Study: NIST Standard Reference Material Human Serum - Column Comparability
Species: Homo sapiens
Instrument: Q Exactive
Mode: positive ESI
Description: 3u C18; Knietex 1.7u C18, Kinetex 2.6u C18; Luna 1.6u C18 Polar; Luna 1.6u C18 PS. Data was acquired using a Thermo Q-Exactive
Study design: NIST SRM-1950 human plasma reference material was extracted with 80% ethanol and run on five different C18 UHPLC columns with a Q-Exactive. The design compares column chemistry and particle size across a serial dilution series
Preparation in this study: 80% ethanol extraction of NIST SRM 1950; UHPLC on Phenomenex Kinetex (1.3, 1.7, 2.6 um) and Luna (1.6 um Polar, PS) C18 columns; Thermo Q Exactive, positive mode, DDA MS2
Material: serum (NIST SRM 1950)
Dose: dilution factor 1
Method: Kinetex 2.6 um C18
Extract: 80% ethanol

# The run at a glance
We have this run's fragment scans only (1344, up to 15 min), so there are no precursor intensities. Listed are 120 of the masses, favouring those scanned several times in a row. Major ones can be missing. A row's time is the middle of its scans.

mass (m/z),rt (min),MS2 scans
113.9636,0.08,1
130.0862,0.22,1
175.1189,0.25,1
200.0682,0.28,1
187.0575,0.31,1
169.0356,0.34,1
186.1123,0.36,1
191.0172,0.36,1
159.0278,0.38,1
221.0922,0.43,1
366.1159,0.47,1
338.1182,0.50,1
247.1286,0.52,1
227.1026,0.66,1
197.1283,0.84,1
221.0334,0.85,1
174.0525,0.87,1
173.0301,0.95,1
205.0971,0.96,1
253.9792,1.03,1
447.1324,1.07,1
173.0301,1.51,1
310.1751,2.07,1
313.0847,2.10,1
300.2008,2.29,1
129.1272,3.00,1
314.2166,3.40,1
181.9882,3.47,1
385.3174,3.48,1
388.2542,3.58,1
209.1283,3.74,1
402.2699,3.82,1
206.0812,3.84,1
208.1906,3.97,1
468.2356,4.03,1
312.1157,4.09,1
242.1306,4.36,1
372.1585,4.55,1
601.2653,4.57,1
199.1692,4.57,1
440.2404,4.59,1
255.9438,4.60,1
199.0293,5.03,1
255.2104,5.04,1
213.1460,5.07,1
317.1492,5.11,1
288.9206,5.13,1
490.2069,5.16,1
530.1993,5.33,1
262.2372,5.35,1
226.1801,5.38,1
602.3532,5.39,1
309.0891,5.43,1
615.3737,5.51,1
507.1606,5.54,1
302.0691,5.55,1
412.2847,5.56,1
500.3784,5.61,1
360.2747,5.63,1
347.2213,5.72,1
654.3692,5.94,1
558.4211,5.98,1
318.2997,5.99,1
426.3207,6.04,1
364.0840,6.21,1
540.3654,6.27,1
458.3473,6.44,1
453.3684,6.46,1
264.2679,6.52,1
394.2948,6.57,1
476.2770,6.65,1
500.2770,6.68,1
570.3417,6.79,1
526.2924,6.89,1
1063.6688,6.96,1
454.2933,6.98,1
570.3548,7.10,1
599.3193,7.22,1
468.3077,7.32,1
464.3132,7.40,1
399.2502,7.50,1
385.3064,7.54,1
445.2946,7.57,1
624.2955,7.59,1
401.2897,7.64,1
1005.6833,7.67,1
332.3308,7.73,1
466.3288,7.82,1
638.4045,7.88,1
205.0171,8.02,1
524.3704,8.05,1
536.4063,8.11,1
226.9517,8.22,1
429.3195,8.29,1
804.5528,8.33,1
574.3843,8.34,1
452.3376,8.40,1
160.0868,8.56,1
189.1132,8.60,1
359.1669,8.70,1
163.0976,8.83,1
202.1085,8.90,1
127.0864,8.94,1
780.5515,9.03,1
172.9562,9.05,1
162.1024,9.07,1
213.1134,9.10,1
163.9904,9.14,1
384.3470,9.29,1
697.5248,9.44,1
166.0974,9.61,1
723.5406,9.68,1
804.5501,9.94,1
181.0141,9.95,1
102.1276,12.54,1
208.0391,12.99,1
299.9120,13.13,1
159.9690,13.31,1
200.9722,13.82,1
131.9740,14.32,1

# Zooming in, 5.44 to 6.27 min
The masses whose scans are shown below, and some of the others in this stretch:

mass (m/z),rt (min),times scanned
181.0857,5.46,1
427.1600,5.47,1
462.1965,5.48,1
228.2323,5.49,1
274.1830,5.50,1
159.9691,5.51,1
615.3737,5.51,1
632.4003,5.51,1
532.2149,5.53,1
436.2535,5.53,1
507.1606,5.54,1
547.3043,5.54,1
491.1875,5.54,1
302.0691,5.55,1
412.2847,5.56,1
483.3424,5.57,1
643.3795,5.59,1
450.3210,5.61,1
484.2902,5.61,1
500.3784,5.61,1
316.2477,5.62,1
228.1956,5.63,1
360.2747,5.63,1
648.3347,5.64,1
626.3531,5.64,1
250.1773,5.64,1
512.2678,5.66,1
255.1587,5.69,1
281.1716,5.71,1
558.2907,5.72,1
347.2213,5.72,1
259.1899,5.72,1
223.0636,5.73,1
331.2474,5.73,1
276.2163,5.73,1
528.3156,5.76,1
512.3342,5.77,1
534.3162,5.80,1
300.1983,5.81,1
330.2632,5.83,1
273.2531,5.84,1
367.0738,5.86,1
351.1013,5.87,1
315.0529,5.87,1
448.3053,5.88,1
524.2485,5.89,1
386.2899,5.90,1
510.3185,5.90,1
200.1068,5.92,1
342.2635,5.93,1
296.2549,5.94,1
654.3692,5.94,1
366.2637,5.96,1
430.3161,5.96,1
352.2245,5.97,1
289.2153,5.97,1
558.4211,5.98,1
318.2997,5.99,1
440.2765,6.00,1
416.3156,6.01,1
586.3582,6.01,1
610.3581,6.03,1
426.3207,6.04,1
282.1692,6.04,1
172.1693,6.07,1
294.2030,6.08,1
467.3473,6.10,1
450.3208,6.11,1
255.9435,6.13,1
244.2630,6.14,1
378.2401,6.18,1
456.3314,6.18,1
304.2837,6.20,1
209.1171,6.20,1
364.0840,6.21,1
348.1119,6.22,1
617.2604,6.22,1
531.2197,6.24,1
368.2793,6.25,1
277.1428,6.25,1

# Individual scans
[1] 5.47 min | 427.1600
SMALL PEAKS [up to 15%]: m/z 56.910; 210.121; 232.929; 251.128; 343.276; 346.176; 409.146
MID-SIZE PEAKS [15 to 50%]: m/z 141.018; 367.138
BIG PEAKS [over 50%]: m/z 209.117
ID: Composition C20H27O10+; not identified further.
Annotated peaks:
m/z 367.138 C18H23O8+ (C2H4O2 lost)
m/z 251.128 C14H19O4+
m/z 209.117 C12H17O3+
m/z 141.018 C6H5O4+

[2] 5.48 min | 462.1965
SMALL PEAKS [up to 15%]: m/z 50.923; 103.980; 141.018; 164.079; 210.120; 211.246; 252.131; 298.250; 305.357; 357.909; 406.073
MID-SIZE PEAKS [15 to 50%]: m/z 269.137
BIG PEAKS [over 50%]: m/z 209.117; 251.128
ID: C20H32NO11+; most likely C20H28O11 as [M+NH4]+. No structure assigned.
Annotated peaks:
m/z 251.128 C14H19O4+
m/z 209.117 C12H17O3+

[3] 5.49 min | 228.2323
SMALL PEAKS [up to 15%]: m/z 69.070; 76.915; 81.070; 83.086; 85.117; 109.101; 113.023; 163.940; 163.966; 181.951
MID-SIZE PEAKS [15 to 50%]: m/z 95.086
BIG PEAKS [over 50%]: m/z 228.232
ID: Composition C14H30NO+; not identified further.
Annotated peaks:
m/z 228.232 C14H30NO+ (precursor)
m/z 109.101 C8H13+
m/z 95.086 C7H11+
m/z 83.086 C6H11+
m/z 81.070 C6H9+
m/z 69.070 C5H9+

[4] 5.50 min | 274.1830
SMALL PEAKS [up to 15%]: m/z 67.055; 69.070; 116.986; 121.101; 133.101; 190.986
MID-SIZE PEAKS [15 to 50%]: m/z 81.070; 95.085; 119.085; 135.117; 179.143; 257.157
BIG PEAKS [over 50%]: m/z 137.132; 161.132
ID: Tentative composition C14H28NO2S+.
Annotated peaks:
m/z 257.157 C14H25O2S+ (NH3 lost)
m/z 179.143 C12H19O+
m/z 161.132 C12H17+
m/z 137.132 C10H17+
m/z 135.117 C10H15+
m/z 133.101 C10H13+
m/z 121.101 C9H13+
m/z 119.085 C9H11+
m/z 95.085 C7H11+
m/z 81.070 C6H9+
m/z 69.070 C5H9+
m/z 67.055 C5H7+

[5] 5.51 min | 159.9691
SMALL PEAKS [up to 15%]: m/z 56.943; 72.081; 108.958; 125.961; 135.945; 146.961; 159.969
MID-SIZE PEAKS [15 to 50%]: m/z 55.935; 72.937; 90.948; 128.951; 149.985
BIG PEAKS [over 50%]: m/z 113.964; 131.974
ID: Likely inorganic or metal-containing ion.

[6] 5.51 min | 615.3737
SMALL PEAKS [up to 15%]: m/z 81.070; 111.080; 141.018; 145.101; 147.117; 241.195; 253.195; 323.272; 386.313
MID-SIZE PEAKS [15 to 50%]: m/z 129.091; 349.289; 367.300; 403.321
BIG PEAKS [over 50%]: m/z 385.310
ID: C32H55O11+; most likely C32H54O11 as [M+H]+. No structure assigned.
Annotated peaks:
m/z 403.321 C26H43O3+
m/z 385.310 C26H41O2+
m/z 253.195 C19H25+
m/z 241.195 C18H25+
m/z 147.117 C11H15+
m/z 145.101 C11H13+
m/z 141.018 C6H5O4+
m/z 129.091 C7H13O2+
m/z 111.080 C7H11O+
m/z 81.070 C6H9+

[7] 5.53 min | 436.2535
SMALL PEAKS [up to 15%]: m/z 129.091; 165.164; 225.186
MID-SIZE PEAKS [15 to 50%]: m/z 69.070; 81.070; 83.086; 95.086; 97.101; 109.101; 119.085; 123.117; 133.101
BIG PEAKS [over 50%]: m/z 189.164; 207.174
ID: C20H38NO9+; most likely C20H34O9 as [M+NH4]+. No structure assigned.
Annotated peaks:
m/z 225.186 C14H25O2+
m/z 207.174 C14H23O+
m/z 189.164 C14H21+
m/z 165.164 C12H21+
m/z 133.101 C10H13+
m/z 129.091 C7H13O2+
m/z 123.117 C9H15+
m/z 119.085 C9H11+
m/z 109.101 C8H13+
m/z 97.101 C7H13+
m/z 95.086 C7H11+
m/z 83.086 C6H11+
m/z 81.070 C6H9+
m/z 69.070 C5H9+

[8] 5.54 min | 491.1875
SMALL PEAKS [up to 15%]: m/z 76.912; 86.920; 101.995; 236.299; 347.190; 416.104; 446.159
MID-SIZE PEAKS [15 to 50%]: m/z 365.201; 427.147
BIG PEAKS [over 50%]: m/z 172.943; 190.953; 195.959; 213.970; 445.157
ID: Tentative composition C23H32NaO10+. Another ion of the same compound would help confirm this. Much of the strong signal is not assigned to this ion.

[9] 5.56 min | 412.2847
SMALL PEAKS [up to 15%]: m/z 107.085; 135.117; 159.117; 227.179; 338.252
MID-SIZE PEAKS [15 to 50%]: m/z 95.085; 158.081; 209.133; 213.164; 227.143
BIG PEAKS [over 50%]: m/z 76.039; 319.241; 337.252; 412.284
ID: C26H38NO3+; most likely C26H41NO5 as [M+H-2H2O]+. No structure assigned.
Annotated peaks:
m/z 412.284 C26H38NO3+ (precursor)
m/z 337.252 C24H33O+ (C2H5NO2 lost)
m/z 319.241 C24H31+ (C2H7NO3 lost)
m/z 227.179 C17H23+
m/z 227.143 C16H19O+
m/z 213.164 C16H21+
m/z 209.133 C16H17+
m/z 159.117 C12H15+
m/z 158.081 C7H12NO3+
m/z 135.117 C10H15+
m/z 107.085 C8H11+
m/z 95.085 C7H11+
m/z 76.039 C2H6NO2+

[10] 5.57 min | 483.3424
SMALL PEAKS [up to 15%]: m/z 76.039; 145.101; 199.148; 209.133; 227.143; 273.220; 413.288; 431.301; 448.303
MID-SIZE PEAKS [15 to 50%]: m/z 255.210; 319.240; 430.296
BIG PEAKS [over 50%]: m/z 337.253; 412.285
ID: Formula C26H43NO6, ion [M+NH4]+. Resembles glycocholic acid (CC(CCC(O)=NCC(=O)O)C1CCC2C3C(O)CC4CC(O)CCC4(C)C3CC(O)C12C) but not peak for peak; possibly an isomer.
Annotated peaks:
m/z 430.296 C26H40NO4+ (2 H2O + NH3 lost)
m/z 412.285 C26H38NO3+
m/z 337.253 C24H33O+
m/z 227.143 C16H19O+
m/z 209.133 C16H17+
m/z 199.148 C15H19+
m/z 145.101 C11H13+
m/z 76.039 C2H6NO2+

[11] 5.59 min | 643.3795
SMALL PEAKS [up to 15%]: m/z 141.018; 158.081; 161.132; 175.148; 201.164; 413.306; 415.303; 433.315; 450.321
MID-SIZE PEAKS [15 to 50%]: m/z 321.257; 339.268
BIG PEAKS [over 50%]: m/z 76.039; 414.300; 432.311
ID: [M+NH4]+ of C32H51NO11; a weak lead is Glycochenodeoxycholic acid 3-glucuronide, CC(CCC(=O)NCC(=O)O)C1CCC2C3C(O)CC4CC(OC5OC(C(=O)O)C(O)C(O)C5O)CCC4(C)C3CCC12C or something close to it.
Chance of each structure for C32H51NO11 [M+NH4]+:
Glycochenodeoxycholic acid 3-glucuronide, CC(CCC(=O)NCC(=O)O)C1CCC2C3C(O)CC4CC(OC5OC(C(=O)O)C(O)C(O)C5O)CCC4(C)C3CCC12C 33%
none of these 67%
Annotated peaks:
m/z 450.321 C26H44NO5+
m/z 432.311 C26H42NO4+
m/z 414.300 C26H40NO3+
m/z 413.306 C27H41O3+
m/z 339.268 C24H35O+
m/z 321.257 C24H33+
m/z 201.164 C15H21+
m/z 175.148 C13H19+
m/z 161.132 C12H17+
m/z 158.081 C7H12NO3+
m/z 141.018 C6H5O4+
m/z 76.039 C2H6NO2+

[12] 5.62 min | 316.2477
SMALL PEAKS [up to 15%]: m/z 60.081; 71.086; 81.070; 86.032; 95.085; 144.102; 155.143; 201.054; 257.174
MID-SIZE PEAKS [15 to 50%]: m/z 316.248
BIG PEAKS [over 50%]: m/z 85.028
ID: Lipid CAR 10:0 (C17H33NO4, [M+H]+), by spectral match. Branching and the place of the chain on the backbone are not determined.
Annotated peaks:
m/z 316.248 C17H34NO4+ (precursor)
m/z 257.174 C14H25O4+ (C3H9N lost)
m/z 155.143 C10H19O+
m/z 144.102 C7H14NO2+
m/z 95.085 C7H11+
m/z 85.028 C4H5O2+
m/z 81.070 C6H9+
m/z 71.086 C5H11+
m/z 60.081 C3H10N+

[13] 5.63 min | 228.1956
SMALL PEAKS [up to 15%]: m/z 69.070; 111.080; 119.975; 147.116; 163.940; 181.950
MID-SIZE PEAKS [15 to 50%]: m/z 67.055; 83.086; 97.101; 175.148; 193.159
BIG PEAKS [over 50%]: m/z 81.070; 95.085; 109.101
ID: Composition C13H26NO2+; not identified further.
Annotated peaks:
m/z 193.159 C13H21O+ (H2O + NH3 lost)
m/z 175.148 C13H19+ (2 H2O + NH3 lost)
m/z 147.116 C11H15+
m/z 111.080 C7H11O+
m/z 109.101 C8H13+
m/z 97.101 C7H13+
m/z 95.085 C7H11+
m/z 83.086 C6H11+
m/z 81.070 C6H9+
m/z 69.070 C5H9+
m/z 67.055 C5H7+

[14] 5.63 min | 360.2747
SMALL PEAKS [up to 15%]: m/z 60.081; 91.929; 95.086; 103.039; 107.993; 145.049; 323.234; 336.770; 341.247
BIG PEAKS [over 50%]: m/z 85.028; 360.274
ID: [M+H]+ of CAR 12:0;O, C19H37NO5 (rule-based lipid annotation). Only the carbons, unsaturation and extra oxygens of the chain are known.
Annotated peaks:
m/z 360.274 C19H38NO5+ (precursor)
m/z 145.049 C6H9O4+
m/z 85.028 C4H5O2+
m/z 60.081 C3H10N+

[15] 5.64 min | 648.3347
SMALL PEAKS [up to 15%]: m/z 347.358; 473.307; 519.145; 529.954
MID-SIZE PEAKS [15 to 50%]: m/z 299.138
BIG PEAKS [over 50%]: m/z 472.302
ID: Appears at about the same time as scan 11, and together they fit one molecule, C32H51NO11, as [M+NH4]+ there and [M+Na]+ here. So this ion is probably C32H51NNaO11+.
Annotated peaks:
m/z 472.302 C26H43NNaO5+

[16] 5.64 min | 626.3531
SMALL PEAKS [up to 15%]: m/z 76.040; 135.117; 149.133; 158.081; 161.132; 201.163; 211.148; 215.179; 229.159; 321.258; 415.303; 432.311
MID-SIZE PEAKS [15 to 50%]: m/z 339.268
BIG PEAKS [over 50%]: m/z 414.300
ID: Elutes with scan 11, and together they fit one molecule, C32H51NO11, as [M+NH4]+ there and [M+H]+ here. The ion is then C32H52NO11+.
Chance of each structure for C32H51NO11 [M+H]+:
Glycochenodeoxycholic acid 3-glucuronide, CC(CCC(=O)NCC(=O)O)C1CCC2C3C(O)CC4CC(OC5OC(C(=O)O)C(O)C(O)C5O)CCC4(C)C3CCC12C 17%
CC(CCC(=O)NCC(=O)O)C1CCC2C3CCC4CC(OC5OC(C(=O)O)C(O)C(O)C5O)CCC4(C)C3CC(O)C12C (in silico) 12%
none of these 71%
Annotated peaks:
m/z 432.311 C26H42NO4+
m/z 414.300 C26H40NO3+
m/z 339.268 C24H35O+
m/z 321.258 C24H33+
m/z 229.159 C16H21O+
m/z 215.179 C16H23+
m/z 211.148 C16H19+
m/z 201.163 C15H21+
m/z 161.132 C12H17+
m/z 158.081 C7H12NO3+
m/z 149.133 C11H17+
m/z 135.117 C10H15+
m/z 76.040 C2H6NO2+

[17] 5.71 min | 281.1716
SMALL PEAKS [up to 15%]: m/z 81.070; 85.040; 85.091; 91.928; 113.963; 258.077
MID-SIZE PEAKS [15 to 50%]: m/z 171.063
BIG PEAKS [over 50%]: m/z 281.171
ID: C14H26NaO4+; most likely C14H26O4 as [M+Na]+. No structure assigned.
Annotated peaks:
m/z 281.171 C14H26NaO4+ (precursor)
m/z 171.063 C6H12NaO4+
m/z 81.070 C6H9+

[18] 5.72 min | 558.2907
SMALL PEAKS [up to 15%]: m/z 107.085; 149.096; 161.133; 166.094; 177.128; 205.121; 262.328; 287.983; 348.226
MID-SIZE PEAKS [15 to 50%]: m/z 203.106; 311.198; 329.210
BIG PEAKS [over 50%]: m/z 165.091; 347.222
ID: C27H44NO11+; most likely C27H40O11 as [M+NH4]+. No structure assigned.
Annotated peaks:
m/z 347.222 C21H31O4+
m/z 329.210 C21H29O3+
m/z 205.121 C13H17O2+
m/z 177.128 C12H17O+
m/z 165.091 C10H13O2+
m/z 161.133 C12H17+
m/z 149.096 C10H13O+
m/z 107.085 C8H11+

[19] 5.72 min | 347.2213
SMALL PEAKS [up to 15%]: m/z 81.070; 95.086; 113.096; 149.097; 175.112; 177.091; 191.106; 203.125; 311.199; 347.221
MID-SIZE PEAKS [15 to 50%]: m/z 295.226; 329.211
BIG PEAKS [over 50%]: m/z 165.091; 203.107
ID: Composition C21H31O4+; not identified further.
Annotated peaks:
m/z 347.221 C21H31O4+ (precursor)
m/z 329.211 C21H29O3+ (H2O lost)
m/z 203.107 C13H15O2+
m/z 191.106 C12H15O2+
m/z 177.091 C11H13O2+
m/z 175.112 C12H15O+
m/z 165.091 C10H13O2+
m/z 149.097 C10H13O+
m/z 113.096 C7H13O+
m/z 95.086 C7H11+
m/z 81.070 C6H9+

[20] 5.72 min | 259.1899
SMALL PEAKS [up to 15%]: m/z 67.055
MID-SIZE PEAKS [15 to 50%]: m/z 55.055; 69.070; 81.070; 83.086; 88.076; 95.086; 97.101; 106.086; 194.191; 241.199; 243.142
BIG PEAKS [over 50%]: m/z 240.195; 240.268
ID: Comes out with scan 17, and together they fit one molecule, C14H26O4, as [M+Na]+ there and [M+H]+ here. The ion is then C14H27O4+.

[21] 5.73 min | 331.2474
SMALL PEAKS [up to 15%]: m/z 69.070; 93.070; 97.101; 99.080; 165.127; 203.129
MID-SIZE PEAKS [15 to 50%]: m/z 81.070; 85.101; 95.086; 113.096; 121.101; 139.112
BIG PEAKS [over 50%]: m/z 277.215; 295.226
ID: C18H35O5+; most likely C18H34O5 as [M+H]+. No structure assigned.
Annotated peaks:
m/z 295.226 C18H31O3+ (2 H2O lost)
m/z 277.215 C18H29O2+ (3 H2O lost)
m/z 165.127 C11H17O+
m/z 139.112 C9H15O+
m/z 121.101 C9H13+
m/z 113.096 C7H13O+
m/z 99.080 C6H11O+
m/z 97.101 C7H13+
m/z 95.086 C7H11+
m/z 93.070 C7H9+
m/z 85.101 C6H13+
m/z 81.070 C6H9+
m/z 69.070 C5H9+

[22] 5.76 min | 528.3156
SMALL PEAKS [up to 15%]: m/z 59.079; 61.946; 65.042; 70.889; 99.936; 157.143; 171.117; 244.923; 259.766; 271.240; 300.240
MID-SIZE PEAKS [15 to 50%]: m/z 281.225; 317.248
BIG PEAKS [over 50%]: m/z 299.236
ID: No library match. Ranked ion formulas (unconfirmed): C27H46NO9+, score 0.40. By mass alone: 171.117 C13H15+.

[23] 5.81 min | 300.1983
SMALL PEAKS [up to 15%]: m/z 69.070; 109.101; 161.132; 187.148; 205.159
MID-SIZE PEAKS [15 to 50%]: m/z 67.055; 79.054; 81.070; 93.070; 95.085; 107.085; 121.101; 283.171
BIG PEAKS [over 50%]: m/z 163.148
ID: Composition C16H30NO2S+; not identified further.
Annotated peaks:
m/z 283.171 C16H27O2S+ (NH3 lost)
m/z 205.159 C14H21O+
m/z 187.148 C14H19+
m/z 163.148 C12H19+
m/z 161.132 C12H17+
m/z 121.101 C9H13+
m/z 109.101 C8H13+
m/z 107.085 C8H11+
m/z 95.085 C7H11+
m/z 93.070 C7H9+
m/z 81.070 C6H9+
m/z 79.054 C6H7+
m/z 69.070 C5H9+
m/z 67.055 C5H7+

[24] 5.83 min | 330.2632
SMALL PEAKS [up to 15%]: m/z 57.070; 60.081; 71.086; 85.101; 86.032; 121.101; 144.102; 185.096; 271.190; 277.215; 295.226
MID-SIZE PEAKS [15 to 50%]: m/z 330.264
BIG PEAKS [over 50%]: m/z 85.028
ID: Fragments are those of a acylcarnitine. Mass fits CAR 11:0, C18H35NO4, as [M+H]+.
Annotated peaks:
m/z 330.264 C18H36NO4+ (precursor)
m/z 271.190 C15H27O4+ (C3H9N lost)
m/z 85.101 C6H13+
m/z 85.028 C4H5O2+
m/z 60.081 C3H10N+

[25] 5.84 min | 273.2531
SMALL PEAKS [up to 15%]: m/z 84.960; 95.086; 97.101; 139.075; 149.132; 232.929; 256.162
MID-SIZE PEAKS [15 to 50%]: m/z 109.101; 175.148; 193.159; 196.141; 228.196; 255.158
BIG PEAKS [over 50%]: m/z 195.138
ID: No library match. Formula: undetermined. Precursor loses C2H7N to 228.196. By mass alone: 97.101 C7H13+.

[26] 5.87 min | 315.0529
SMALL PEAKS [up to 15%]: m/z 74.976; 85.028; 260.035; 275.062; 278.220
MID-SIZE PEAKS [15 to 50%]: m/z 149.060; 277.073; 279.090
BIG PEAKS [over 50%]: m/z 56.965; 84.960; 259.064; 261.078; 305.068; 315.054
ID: Likely calcium adduct ion: CaC15H15O5+.

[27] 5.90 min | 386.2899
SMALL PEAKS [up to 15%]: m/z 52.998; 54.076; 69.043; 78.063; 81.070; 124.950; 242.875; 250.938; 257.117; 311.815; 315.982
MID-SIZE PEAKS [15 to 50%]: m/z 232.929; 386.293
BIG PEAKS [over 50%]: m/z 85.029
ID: Tentative composition C21H40NO5+.
Annotated peaks:
m/z 386.293 C21H40NO5+ (precursor)
m/z 85.029 C4H5O2+
m/z 81.070 C6H9+

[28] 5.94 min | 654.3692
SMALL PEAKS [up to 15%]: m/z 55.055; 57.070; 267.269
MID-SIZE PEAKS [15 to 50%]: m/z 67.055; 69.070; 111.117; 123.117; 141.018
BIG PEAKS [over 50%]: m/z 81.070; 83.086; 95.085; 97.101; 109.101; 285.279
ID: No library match. Ranked ion formulas (unconfirmed): C30H56NO14+, score 0.75. The first would be C30H52O14 as [M+NH4]+. Assuming C30H56NO14+: fragments: 285.279 C18H37O2+, 267.269 C18H35O+, 141.018 C6H5O4+, 123.117 C9H15+, 111.117 C8H15+, 109.101 C8H13+, 97.101 C7H13+, 95.085 C7H11+, 83.086 C6H11+, 81.070 C6H9+, 69.070 C5H9+, 67.055 C5H7+, 57.070 C4H9+, 55.055 C4H7+.

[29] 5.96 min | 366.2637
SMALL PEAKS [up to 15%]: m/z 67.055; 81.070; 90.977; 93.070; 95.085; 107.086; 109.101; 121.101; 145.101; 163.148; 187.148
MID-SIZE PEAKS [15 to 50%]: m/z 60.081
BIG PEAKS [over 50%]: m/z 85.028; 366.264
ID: Tentatively the lipid CAR 14:3 (C21H35NO4, [M+H]+).
Annotated peaks:
m/z 366.264 C21H36NO4+ (precursor)
m/z 187.148 C14H19+
m/z 121.101 C9H13+
m/z 109.101 C8H13+
m/z 95.085 C7H11+
m/z 93.070 C7H9+
m/z 85.028 C4H5O2+
m/z 81.070 C6H9+
m/z 67.055 C5H7+
m/z 60.081 C3H10N+

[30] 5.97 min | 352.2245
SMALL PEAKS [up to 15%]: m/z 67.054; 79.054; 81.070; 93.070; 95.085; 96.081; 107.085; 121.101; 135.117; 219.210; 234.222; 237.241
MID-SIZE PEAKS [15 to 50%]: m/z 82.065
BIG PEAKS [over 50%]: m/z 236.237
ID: Composition C16H35NO5P+; not identified further. Much of the strong signal is not assigned to this ion.

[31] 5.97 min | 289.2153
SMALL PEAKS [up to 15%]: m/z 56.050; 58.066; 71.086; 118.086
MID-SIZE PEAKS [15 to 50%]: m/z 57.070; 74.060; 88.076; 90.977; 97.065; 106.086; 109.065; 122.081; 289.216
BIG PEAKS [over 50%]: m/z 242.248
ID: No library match. Formula: undetermined. By mass alone: 109.065 C7H9O+, 97.065 C6H9O+, 88.076 C4H10NO+, 74.060 C3H8NO+, 71.086 C5H11+, 58.066 C3H8N+, 57.070 C4H9+, 56.050 C3H6N+.

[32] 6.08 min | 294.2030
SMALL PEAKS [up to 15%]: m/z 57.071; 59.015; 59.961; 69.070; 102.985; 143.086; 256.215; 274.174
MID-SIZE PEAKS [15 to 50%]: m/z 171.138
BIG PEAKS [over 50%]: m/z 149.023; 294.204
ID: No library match. Formula: undetermined. By mass alone: 171.138 C10H19O2+, 69.070 C5H9+, 57.071 C4H9+.

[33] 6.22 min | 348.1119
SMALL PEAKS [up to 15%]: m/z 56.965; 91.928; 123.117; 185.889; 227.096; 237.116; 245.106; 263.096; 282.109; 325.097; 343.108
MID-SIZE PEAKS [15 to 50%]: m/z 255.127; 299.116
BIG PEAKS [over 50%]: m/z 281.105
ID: Likely metal adduct ion.

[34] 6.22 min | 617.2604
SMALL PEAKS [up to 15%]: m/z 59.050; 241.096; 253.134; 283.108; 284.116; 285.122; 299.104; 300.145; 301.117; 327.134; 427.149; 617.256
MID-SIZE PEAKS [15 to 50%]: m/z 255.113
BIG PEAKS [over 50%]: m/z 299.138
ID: C33H37N4O8+; most likely C33H36N4O8 as [M+H]+. No structure assigned. Likely class: Tetrapyrroles and derivatives.
Chance of each structure for C33H36N4O8 [M+H]+:
C=CC1=C(C)C(=Cc2[nH]c(Cc3[nH]c(C=C4NC(=O)C(C)C4=CC(=O)O)c(C)c3CCC(=O)O)c(CCC(=O)O)c2C)NC1=O (in silico) 8%
C=CC1=C(C)C(=O)NC1=Cc1[nH]c(Cc2[nH]c(C=C3NC(=O)C(CC(=O)O)=C3C)c(C)c2CCC(=O)O)c(CCC(=O)O)c1C (in silico) 3%
CC(=O)c1c(O)[nH]c(C=C2N=C(CC3=NC(=Cc4[nH]c(O)c(C(C)=O)c4C)C(C)=C3CCC(=O)O)C(CCC(=O)O)=C2C)c1C 3%
none of these 86%
Annotated peaks:
m/z 617.256 C33H37N4O8+ (precursor)
m/z 301.117 C16H17N2O4+
m/z 299.138 C17H19N2O3+
m/z 283.108 C16H15N2O3+
m/z 255.113 C15H15N2O2+
m/z 241.096 C14H13N2O2+

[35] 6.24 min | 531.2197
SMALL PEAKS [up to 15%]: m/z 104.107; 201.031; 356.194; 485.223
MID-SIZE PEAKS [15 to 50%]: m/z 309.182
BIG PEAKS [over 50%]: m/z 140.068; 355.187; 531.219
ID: C26H36NaO10+; most likely C26H36O10 as [M+Na]+. No structure assigned.
Annotated peaks:
m/z 531.219 C26H36NaO10+ (precursor)
m/z 355.187 C20H28NaO4+
m/z 309.182 C19H26NaO2+

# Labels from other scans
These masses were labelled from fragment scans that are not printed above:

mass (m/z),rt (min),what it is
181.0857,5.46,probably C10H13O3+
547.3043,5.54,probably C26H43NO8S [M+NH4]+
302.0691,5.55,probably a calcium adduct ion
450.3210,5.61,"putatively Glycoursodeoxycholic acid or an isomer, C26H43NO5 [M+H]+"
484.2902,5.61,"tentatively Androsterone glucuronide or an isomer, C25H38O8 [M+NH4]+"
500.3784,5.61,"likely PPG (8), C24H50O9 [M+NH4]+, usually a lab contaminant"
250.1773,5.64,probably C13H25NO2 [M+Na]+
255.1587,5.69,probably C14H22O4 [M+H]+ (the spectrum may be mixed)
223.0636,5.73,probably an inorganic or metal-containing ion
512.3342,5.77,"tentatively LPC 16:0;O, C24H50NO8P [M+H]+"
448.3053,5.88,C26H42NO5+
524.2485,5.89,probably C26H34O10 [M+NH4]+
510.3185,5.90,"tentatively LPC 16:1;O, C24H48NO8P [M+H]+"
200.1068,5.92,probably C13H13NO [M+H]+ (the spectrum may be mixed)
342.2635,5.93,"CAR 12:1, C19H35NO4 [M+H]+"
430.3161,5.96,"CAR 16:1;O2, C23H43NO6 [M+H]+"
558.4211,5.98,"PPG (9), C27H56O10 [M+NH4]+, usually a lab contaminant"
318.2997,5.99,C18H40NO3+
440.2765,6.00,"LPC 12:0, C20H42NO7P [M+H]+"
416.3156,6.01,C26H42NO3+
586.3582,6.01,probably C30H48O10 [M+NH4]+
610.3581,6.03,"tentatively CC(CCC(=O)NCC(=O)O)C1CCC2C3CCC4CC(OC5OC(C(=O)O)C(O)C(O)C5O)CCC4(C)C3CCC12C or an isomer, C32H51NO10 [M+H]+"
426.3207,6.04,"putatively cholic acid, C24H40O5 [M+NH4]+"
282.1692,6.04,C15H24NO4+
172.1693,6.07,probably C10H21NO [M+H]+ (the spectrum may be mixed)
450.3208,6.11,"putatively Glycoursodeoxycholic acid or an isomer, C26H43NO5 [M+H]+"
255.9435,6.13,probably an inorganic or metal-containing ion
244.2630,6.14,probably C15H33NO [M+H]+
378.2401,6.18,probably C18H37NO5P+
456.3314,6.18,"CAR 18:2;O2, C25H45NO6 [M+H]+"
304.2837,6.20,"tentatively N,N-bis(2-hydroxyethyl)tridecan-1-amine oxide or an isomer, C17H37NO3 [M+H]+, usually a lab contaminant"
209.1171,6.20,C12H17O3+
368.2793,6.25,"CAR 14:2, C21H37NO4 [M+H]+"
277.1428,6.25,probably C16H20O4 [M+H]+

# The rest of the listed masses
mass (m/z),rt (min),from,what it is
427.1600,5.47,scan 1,C20H27O10+
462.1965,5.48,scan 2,probably C20H28O11 [M+NH4]+
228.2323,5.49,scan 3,C14H30NO+
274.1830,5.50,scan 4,tentatively C14H28NO2S+
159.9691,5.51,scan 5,probably an inorganic or metal-containing ion
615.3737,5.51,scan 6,probably C32H54O11 [M+H]+
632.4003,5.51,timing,probably [M+NH4]+ of the molecule that gives 615.3737 (C32H54O11)
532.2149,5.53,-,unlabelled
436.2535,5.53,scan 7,probably C20H34O9 [M+NH4]+
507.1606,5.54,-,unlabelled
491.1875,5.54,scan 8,tentatively C23H32NaO10+ (the spectrum may be mixed)
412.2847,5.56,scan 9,probably C26H41NO5 [M+H-2H2O]+
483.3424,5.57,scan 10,"tentatively glycocholic acid or an isomer, C26H43NO6 [M+NH4]+"
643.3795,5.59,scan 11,"tentatively Glycochenodeoxycholic acid 3-glucuronide or an isomer, C32H51NO11 [M+NH4]+"
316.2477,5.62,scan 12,"putatively CAR 10:0, C17H33NO4 [M+H]+"
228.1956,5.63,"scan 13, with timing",probably [M+H]+ of the molecule that gives 250.1773 (C13H25NO2)
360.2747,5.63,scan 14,"CAR 12:0;O, C19H37NO5 [M+H]+"
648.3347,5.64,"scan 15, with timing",probably [M+Na]+ of the molecule that gives 643.3795 (tentatively Glycochenodeoxycholic acid 3-glucuronide or an isomer)
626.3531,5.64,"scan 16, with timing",probably [M+H]+ of the molecule that gives 643.3795 (tentatively Glycochenodeoxycholic acid 3-glucuronide or an isomer)
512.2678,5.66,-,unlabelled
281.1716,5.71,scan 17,probably C14H26O4 [M+Na]+
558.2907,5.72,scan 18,probably C27H40O11 [M+NH4]+
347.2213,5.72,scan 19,C21H31O4+
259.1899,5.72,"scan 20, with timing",probably [M+H]+ of the molecule that gives 281.1716 (C14H26O4)
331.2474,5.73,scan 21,probably C18H34O5 [M+H]+
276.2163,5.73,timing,probably [M+NH4]+ of the molecule that gives 281.1716 (C14H26O4)
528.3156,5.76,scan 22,unlabelled
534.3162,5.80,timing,probably [M+Na]+ of the molecule that gives 512.3342 (tentatively LPC 16:0;O)
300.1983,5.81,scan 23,C16H30NO2S+
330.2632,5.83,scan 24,"CAR 11:0, C18H35NO4 [M+H]+"
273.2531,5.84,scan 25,unlabelled
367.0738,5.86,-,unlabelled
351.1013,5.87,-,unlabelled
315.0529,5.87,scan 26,probably a calcium adduct ion
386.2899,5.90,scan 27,tentatively C21H40NO5+
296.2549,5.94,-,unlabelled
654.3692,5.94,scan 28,unlabelled
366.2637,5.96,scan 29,"tentatively CAR 14:3, C21H35NO4 [M+H]+"
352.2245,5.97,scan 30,probably C16H35NO5P+ (the spectrum may be mixed)
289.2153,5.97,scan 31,unlabelled
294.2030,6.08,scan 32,unlabelled
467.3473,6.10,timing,probably [M+NH4]+ of the molecule that gives 450.3208 (putatively Glycoursodeoxycholic acid or an isomer)
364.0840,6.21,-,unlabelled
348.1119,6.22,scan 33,probably a metal adduct ion
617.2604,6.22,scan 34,probably C33H36N4O8 [M+H]+
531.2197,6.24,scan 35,probably C26H36O10 [M+Na]+

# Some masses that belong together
- At 5.51 min, 2 masses probably come from one molecule, C32H54O11: 615.3737 [M+H]+ and 632.4003 [M+NH4]+.
- At 5.59 min, 3 masses probably come from one molecule, tentatively Glycochenodeoxycholic acid 3-glucuronide or an isomer (C32H51NO11): 643.3795 [M+NH4]+, 626.3531 [M+H]+ and 648.3347 [M+Na]+.
- At 5.64 min, 2 masses probably come from one molecule, C13H25NO2: 250.1773 [M+Na]+ and 228.1956 [M+H]+.
- At 5.71 min, 3 masses probably come from one molecule, C14H26O4: 281.1716 [M+Na]+, 259.1899 [M+H]+ and 276.2163 [M+NH4]+.
- At 5.77 min, 2 masses probably come from one molecule, tentatively LPC 16:0;O (C24H50NO8P): 512.3342 [M+H]+ and 534.3162 [M+Na]+.
- At 6.11 min, 2 masses probably come from one molecule, putatively Glycoursodeoxycholic acid or an isomer (C26H43NO5): 450.3208 [M+H]+ and 467.3473 [M+NH4]+.